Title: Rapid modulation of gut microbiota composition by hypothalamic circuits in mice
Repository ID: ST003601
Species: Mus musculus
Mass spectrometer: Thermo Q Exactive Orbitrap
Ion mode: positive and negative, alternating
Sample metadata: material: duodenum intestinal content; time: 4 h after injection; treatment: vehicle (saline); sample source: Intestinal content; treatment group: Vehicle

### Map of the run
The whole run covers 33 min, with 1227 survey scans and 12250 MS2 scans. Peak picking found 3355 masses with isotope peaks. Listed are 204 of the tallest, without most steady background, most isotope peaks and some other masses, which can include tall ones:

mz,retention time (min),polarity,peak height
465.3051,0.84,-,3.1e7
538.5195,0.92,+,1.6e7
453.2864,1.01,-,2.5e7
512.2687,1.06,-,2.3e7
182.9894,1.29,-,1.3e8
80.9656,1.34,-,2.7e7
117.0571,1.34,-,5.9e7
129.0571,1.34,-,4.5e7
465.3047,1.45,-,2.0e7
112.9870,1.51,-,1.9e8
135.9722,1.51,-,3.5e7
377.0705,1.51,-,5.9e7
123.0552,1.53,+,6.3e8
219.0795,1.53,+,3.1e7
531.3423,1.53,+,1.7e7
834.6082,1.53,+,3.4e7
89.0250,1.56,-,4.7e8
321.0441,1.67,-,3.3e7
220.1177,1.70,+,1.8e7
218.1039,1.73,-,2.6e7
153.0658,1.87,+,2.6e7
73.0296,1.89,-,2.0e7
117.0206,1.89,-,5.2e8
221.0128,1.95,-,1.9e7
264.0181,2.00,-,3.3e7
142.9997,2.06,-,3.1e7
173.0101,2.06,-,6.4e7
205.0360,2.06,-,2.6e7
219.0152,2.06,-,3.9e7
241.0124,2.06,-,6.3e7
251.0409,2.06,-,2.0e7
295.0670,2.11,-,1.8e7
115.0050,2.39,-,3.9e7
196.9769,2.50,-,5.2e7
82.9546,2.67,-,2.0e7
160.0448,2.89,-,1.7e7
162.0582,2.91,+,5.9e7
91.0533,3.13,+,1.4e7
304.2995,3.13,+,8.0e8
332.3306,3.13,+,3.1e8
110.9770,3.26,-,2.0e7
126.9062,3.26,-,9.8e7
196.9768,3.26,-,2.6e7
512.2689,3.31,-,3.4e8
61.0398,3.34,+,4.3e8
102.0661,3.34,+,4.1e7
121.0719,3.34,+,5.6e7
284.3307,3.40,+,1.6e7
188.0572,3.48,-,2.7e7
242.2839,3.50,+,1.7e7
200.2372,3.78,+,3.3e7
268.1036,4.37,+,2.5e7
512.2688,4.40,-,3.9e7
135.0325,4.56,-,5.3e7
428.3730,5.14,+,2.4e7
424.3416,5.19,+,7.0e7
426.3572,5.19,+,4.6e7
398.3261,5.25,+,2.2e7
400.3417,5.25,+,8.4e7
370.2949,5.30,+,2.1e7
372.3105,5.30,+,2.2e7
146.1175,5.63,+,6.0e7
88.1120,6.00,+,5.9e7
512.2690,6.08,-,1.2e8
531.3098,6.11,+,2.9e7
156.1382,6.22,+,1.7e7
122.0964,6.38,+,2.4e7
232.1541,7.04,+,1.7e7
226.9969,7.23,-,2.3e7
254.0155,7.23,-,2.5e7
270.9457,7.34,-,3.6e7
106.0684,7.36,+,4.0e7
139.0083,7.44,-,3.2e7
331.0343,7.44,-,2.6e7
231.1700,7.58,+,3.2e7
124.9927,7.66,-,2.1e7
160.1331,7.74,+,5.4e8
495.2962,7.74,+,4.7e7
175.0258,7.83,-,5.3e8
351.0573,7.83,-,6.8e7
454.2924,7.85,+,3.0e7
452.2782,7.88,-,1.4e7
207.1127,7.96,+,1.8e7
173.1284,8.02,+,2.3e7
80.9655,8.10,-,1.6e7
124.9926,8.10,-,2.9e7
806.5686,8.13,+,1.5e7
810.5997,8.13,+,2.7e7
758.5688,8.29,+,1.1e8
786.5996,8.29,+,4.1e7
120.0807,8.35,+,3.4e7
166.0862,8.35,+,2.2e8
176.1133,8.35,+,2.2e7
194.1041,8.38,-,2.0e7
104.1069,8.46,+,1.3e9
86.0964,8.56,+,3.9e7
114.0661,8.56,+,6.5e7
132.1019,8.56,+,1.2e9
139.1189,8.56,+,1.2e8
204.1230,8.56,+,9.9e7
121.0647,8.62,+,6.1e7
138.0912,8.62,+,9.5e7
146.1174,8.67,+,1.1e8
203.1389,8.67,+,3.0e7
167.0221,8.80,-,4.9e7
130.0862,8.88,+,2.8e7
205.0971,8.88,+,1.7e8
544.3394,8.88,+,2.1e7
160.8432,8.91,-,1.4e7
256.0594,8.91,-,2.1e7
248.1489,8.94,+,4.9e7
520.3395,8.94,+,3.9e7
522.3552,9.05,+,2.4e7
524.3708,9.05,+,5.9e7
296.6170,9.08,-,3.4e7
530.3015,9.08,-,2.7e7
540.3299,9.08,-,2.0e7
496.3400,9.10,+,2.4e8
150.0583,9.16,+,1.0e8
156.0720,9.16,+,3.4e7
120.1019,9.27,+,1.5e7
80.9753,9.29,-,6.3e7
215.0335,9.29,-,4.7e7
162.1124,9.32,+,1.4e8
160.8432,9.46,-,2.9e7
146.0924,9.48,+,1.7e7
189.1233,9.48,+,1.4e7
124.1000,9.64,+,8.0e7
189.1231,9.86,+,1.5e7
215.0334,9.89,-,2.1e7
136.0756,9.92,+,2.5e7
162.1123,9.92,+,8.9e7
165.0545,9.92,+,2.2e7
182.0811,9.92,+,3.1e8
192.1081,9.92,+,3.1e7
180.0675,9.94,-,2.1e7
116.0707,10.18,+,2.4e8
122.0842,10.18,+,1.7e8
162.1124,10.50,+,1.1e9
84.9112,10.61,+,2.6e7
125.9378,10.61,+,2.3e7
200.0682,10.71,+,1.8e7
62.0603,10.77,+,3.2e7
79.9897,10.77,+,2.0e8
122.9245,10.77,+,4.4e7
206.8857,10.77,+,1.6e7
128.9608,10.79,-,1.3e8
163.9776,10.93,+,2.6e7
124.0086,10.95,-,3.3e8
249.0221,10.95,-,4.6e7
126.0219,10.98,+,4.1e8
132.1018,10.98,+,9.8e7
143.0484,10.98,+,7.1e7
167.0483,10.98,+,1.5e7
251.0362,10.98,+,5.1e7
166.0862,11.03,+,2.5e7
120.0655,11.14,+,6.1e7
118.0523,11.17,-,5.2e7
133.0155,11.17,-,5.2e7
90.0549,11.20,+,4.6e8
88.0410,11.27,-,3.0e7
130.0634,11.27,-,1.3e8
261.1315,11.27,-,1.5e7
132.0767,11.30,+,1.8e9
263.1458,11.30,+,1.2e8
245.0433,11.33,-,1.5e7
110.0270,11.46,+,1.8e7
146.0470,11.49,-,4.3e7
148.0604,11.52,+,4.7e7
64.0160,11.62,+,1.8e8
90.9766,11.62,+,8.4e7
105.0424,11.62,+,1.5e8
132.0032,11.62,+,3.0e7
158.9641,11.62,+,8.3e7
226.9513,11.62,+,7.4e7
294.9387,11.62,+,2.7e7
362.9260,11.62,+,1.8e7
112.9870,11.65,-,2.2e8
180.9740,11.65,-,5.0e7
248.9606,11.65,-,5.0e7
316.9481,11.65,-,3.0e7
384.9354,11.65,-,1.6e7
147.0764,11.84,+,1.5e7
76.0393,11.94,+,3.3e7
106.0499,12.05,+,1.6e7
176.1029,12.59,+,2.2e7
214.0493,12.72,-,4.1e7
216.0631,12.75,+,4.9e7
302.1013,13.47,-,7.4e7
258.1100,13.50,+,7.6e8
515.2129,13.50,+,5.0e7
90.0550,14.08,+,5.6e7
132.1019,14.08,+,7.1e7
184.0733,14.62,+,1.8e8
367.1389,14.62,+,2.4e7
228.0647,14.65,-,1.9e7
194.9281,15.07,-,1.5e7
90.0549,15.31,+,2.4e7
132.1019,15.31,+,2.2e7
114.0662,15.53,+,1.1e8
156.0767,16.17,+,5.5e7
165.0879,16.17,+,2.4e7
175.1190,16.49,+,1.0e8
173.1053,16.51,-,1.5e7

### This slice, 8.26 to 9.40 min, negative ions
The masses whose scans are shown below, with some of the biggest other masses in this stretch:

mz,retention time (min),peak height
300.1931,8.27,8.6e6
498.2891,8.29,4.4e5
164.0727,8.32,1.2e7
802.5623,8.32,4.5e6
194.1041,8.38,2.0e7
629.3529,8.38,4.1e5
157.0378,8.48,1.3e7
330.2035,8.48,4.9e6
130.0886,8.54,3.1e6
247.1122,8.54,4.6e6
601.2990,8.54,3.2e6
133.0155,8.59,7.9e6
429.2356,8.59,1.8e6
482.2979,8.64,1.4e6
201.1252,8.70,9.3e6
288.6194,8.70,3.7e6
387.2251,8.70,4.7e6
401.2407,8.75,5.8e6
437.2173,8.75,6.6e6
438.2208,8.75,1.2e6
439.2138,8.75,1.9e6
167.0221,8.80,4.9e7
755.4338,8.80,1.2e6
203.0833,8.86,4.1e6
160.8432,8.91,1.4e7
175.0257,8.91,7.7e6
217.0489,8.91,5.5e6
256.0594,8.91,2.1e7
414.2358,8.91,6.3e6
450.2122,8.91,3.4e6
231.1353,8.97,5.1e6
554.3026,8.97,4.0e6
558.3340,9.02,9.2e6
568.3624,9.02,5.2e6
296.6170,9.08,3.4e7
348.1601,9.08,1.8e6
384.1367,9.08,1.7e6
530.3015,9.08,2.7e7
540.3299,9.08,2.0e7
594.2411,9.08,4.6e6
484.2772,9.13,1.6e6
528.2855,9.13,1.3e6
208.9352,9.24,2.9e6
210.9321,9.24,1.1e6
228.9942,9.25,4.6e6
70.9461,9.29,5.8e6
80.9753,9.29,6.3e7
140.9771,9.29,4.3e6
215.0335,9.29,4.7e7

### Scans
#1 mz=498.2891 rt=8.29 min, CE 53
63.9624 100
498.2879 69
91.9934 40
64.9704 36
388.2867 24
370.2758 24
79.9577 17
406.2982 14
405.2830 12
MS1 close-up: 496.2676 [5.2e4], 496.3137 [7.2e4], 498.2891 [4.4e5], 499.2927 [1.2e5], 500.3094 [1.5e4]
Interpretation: Ion formula probably C26H44NO6S-. Confidence 0.68. Class: Steroids and steroid derivatives.
Peak assignments:
64.9704 = HO2S-
370.2758 = C24H36NO2-
388.2867 = C24H38NO3- (loss of C2H6O3S)
405.2830 = C25H41O2S- (loss of CH3NO4)
498.2879 = C26H44NO6S- precursor

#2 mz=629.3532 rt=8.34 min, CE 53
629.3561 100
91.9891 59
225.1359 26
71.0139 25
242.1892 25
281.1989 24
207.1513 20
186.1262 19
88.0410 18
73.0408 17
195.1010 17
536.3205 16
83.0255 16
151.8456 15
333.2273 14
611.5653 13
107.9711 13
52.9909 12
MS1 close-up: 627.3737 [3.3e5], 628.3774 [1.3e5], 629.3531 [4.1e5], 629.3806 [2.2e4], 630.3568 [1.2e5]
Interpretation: Small ions: 83.0255 C3H3N2O-, 73.0408 C2H5N2O-, 71.0139 C3H3O2-.

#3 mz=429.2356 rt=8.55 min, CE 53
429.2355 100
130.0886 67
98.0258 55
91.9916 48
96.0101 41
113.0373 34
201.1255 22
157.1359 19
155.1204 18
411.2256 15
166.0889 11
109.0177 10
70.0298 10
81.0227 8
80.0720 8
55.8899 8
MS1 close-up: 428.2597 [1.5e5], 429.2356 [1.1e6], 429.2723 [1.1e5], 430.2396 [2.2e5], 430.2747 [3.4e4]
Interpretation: Neutral losses: H2O to 411.2256. Small ions: 70.0298 C3H4NO-.

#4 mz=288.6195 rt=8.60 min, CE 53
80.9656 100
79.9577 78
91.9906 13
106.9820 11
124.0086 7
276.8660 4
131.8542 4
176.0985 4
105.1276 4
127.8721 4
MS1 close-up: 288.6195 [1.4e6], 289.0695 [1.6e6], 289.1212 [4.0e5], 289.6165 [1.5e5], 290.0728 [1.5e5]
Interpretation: Reads as multiply charged ion. This ion alone may not settle the call. Confidence 0.90. The spectrum may be mixed.

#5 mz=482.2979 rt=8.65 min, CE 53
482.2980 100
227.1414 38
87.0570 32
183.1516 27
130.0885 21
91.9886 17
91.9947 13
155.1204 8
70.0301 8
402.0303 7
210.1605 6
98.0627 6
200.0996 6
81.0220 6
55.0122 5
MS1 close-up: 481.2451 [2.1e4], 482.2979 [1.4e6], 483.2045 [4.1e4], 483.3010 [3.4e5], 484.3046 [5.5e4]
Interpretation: Ion formula probably C23H40N5O6-.

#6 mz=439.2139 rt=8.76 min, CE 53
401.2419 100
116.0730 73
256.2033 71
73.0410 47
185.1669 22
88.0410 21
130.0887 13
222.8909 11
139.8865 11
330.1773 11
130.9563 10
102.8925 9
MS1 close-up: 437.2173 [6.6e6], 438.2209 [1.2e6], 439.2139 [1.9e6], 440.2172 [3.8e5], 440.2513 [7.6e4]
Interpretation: Ion formula probably C18H34ClN4O6-. What was isolated is the M+2 isotope of that ion. Confidence 0.70.

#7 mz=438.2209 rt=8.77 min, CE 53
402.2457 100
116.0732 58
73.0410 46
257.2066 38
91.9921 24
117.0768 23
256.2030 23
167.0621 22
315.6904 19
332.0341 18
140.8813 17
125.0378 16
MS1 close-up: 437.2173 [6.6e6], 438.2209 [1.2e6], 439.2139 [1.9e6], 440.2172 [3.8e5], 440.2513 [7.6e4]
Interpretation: Ion formula probably C18H34ClN4O6-. What was isolated is the M+1 isotope of that ion.

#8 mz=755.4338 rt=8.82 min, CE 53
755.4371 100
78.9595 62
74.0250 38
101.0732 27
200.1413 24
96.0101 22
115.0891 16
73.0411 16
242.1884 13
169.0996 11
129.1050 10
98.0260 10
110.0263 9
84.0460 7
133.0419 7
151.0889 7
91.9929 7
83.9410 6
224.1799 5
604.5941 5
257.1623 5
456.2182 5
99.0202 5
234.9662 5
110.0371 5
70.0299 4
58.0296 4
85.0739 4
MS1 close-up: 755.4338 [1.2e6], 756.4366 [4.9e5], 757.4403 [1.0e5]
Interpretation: Small ions: 99.0202 C3H3N2O2-, 84.0460 C4H6NO-, 74.0250 C2H4NO2-, 73.0411 C2H5N2O-, 70.0299 C3H4NO-, 58.0296 C2H4NO-. Often a marker: 74.0250 (glycinate); isomers are possible.

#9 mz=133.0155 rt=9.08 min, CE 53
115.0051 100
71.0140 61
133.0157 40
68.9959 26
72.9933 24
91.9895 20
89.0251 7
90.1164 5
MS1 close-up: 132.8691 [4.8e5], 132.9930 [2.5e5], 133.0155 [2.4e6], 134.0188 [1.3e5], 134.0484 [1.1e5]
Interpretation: Neutral losses: H2O to 115.0051, C2H4O2 to 72.9933. Small ions: 72.9933 C2HO3-, 71.0140 C3H3O2-.

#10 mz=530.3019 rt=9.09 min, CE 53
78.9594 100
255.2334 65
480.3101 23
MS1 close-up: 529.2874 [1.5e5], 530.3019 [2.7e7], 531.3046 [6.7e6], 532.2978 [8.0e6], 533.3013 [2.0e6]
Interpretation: Likely the lipid LPC 16:0 (C24H50NO7P, [M+Cl]-). Confidence 0.81.
Peak assignments:
255.2334 = C16H31O2-

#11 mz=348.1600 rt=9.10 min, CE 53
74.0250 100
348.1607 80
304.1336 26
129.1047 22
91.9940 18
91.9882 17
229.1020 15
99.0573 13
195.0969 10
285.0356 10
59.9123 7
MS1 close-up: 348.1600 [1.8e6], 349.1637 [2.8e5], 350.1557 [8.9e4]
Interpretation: Small ions: 74.0250 C2H4NO2-. Often a marker: 74.0250 (glycinate); isomers are possible. Candidate ion formulas, none certain: C22H22NO3- 0.42; C14H26N3O5S- 0.15.

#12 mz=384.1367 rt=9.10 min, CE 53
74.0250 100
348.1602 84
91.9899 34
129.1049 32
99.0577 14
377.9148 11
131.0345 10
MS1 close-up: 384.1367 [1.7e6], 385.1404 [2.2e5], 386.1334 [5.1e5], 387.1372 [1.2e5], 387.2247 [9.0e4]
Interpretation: Neutral losses: HCl to 348.1602. Small ions: 74.0250 C2H4NO2-. Often a marker: 74.0250 (glycinate); isomers are possible.

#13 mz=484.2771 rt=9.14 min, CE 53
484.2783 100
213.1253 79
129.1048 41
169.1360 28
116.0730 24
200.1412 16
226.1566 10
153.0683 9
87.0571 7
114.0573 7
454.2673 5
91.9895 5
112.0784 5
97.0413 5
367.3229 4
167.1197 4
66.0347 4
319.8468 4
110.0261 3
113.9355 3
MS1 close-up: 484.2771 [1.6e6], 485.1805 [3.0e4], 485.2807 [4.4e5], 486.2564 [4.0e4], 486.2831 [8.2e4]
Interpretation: Likely formula C22H39N5O7 ([M-H]-, ion C22H38N5O7-). Confidence 0.75.
Peak assignments:
66.0347 = C4H4N-
87.0571 = C3H7N2O-
97.0413 = C4H5N2O-
167.1197 = C9H15N2O-
200.1412 = C9H18N3O2-
213.1253 = C10H17N2O3-
226.1566 = C11H20N3O2-
454.2673 = C21H36N5O6- (loss of CH2O)
484.2783 = C22H38N5O7- precursor

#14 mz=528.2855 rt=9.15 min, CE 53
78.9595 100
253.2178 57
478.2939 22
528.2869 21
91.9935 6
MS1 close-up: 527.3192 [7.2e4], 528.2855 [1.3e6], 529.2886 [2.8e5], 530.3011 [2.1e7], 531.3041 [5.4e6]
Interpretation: A weak lead: LPC 16:1, C24H48NO7P, [M+Cl]-. Confidence 0.65.
Peak assignments:
253.2178 = C16H29O2-
528.2869 = C24H48ClNO7P- precursor

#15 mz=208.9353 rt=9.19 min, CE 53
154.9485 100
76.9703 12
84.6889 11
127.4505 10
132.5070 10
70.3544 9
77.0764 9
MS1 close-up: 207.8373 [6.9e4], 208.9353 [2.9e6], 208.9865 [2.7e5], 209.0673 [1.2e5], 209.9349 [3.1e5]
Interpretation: Reads as inorganic or metal-containing ion. A better scan would help confirm this. Confidence 0.78.

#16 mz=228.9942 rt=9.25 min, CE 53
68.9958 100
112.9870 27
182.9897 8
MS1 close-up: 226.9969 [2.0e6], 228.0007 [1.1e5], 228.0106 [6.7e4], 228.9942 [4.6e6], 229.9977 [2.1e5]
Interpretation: Ion formula probably C4H3F6O4-. Confidence 0.84.
Peak assignments:
68.9958 = CF3- (loss of C3H3F3O4)
182.9897 = C3HF6O2- (loss of CH2O2)

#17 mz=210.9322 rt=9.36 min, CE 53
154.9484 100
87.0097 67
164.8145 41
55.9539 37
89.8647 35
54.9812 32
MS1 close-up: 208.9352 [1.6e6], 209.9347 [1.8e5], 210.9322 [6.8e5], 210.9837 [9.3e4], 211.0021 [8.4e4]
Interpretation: Reads as inorganic or metal-containing ion. Confidence 0.65.

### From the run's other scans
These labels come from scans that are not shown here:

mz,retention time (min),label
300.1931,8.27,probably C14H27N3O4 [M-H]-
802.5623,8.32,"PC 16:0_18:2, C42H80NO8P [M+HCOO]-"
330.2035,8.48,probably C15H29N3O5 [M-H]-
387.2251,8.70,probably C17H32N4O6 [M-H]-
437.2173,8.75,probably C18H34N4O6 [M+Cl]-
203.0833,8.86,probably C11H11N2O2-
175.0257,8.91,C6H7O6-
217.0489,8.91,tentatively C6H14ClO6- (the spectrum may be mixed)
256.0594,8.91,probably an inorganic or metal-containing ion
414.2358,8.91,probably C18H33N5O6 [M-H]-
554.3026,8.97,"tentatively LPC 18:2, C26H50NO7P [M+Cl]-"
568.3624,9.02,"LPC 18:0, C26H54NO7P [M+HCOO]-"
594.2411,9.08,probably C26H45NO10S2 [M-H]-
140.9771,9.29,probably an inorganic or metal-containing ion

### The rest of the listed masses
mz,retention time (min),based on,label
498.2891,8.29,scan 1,tentatively C26H44NO6S-
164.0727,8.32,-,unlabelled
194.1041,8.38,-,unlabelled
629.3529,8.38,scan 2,unlabelled
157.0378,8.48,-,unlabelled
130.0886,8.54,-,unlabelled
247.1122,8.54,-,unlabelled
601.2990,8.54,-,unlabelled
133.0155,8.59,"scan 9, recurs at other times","unlabelled (perhaps background, or a peak's tail)"
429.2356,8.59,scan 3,unlabelled
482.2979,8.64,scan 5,tentatively C23H40N5O6-
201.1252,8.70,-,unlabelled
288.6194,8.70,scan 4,probably a multiply charged ion
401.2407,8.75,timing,probably [M-H]- of the molecule that gives 437.2173 (C18H34N4O6)
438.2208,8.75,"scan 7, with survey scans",probably an isotope peak of 437.2173
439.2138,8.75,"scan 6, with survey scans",probably an isotope peak of 437.2173
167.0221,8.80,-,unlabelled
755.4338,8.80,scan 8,unlabelled
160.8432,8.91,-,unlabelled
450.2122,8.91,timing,probably [M+Cl]- of the molecule that gives 414.2358 (C18H33N5O6)
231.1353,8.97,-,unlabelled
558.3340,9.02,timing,probably [M+Cl]- of the molecule that gives 568.3624 (LPC 18:0)
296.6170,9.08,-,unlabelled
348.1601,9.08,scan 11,unlabelled
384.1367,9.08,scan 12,unlabelled
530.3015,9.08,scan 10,"likely LPC 16:0, C24H50NO7P [M+Cl]-"
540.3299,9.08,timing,probably [M+HCOO]- of the molecule that gives 530.3015 (likely LPC 16:0)
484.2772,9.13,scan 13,probably C22H39N5O7 [M-H]-
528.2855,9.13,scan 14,"tentatively LPC 16:1, C24H48NO7P [M+Cl]-"
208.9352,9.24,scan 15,probably an inorganic or metal-containing ion
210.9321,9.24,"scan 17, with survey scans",probably an isotope peak of 208.9352
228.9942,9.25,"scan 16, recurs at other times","tentatively C4H3F6O4- (perhaps background, or a peak's tail)"
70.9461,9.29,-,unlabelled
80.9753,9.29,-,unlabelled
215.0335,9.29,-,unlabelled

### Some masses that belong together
- At 8.75 min, 2 masses probably come from one molecule, C18H34N4O6: 437.2173 [M+Cl]- and 401.2407 [M-H]-.
- At 8.91 min, 2 masses probably come from one molecule, C18H33N5O6: 414.2358 [M-H]- and 450.2122 [M+Cl]-.
- At 9.02 min, 2 masses probably come from one molecule, LPC 18:0 (C26H54NO7P): 568.3624 [M+HCOO]- and 558.3340 [M+Cl]-.
- At 9.08 min, 2 masses probably come from one molecule, likely LPC 16:0 (C24H50NO7P): 530.3015 [M+Cl]- and 540.3299 [M+HCOO]-.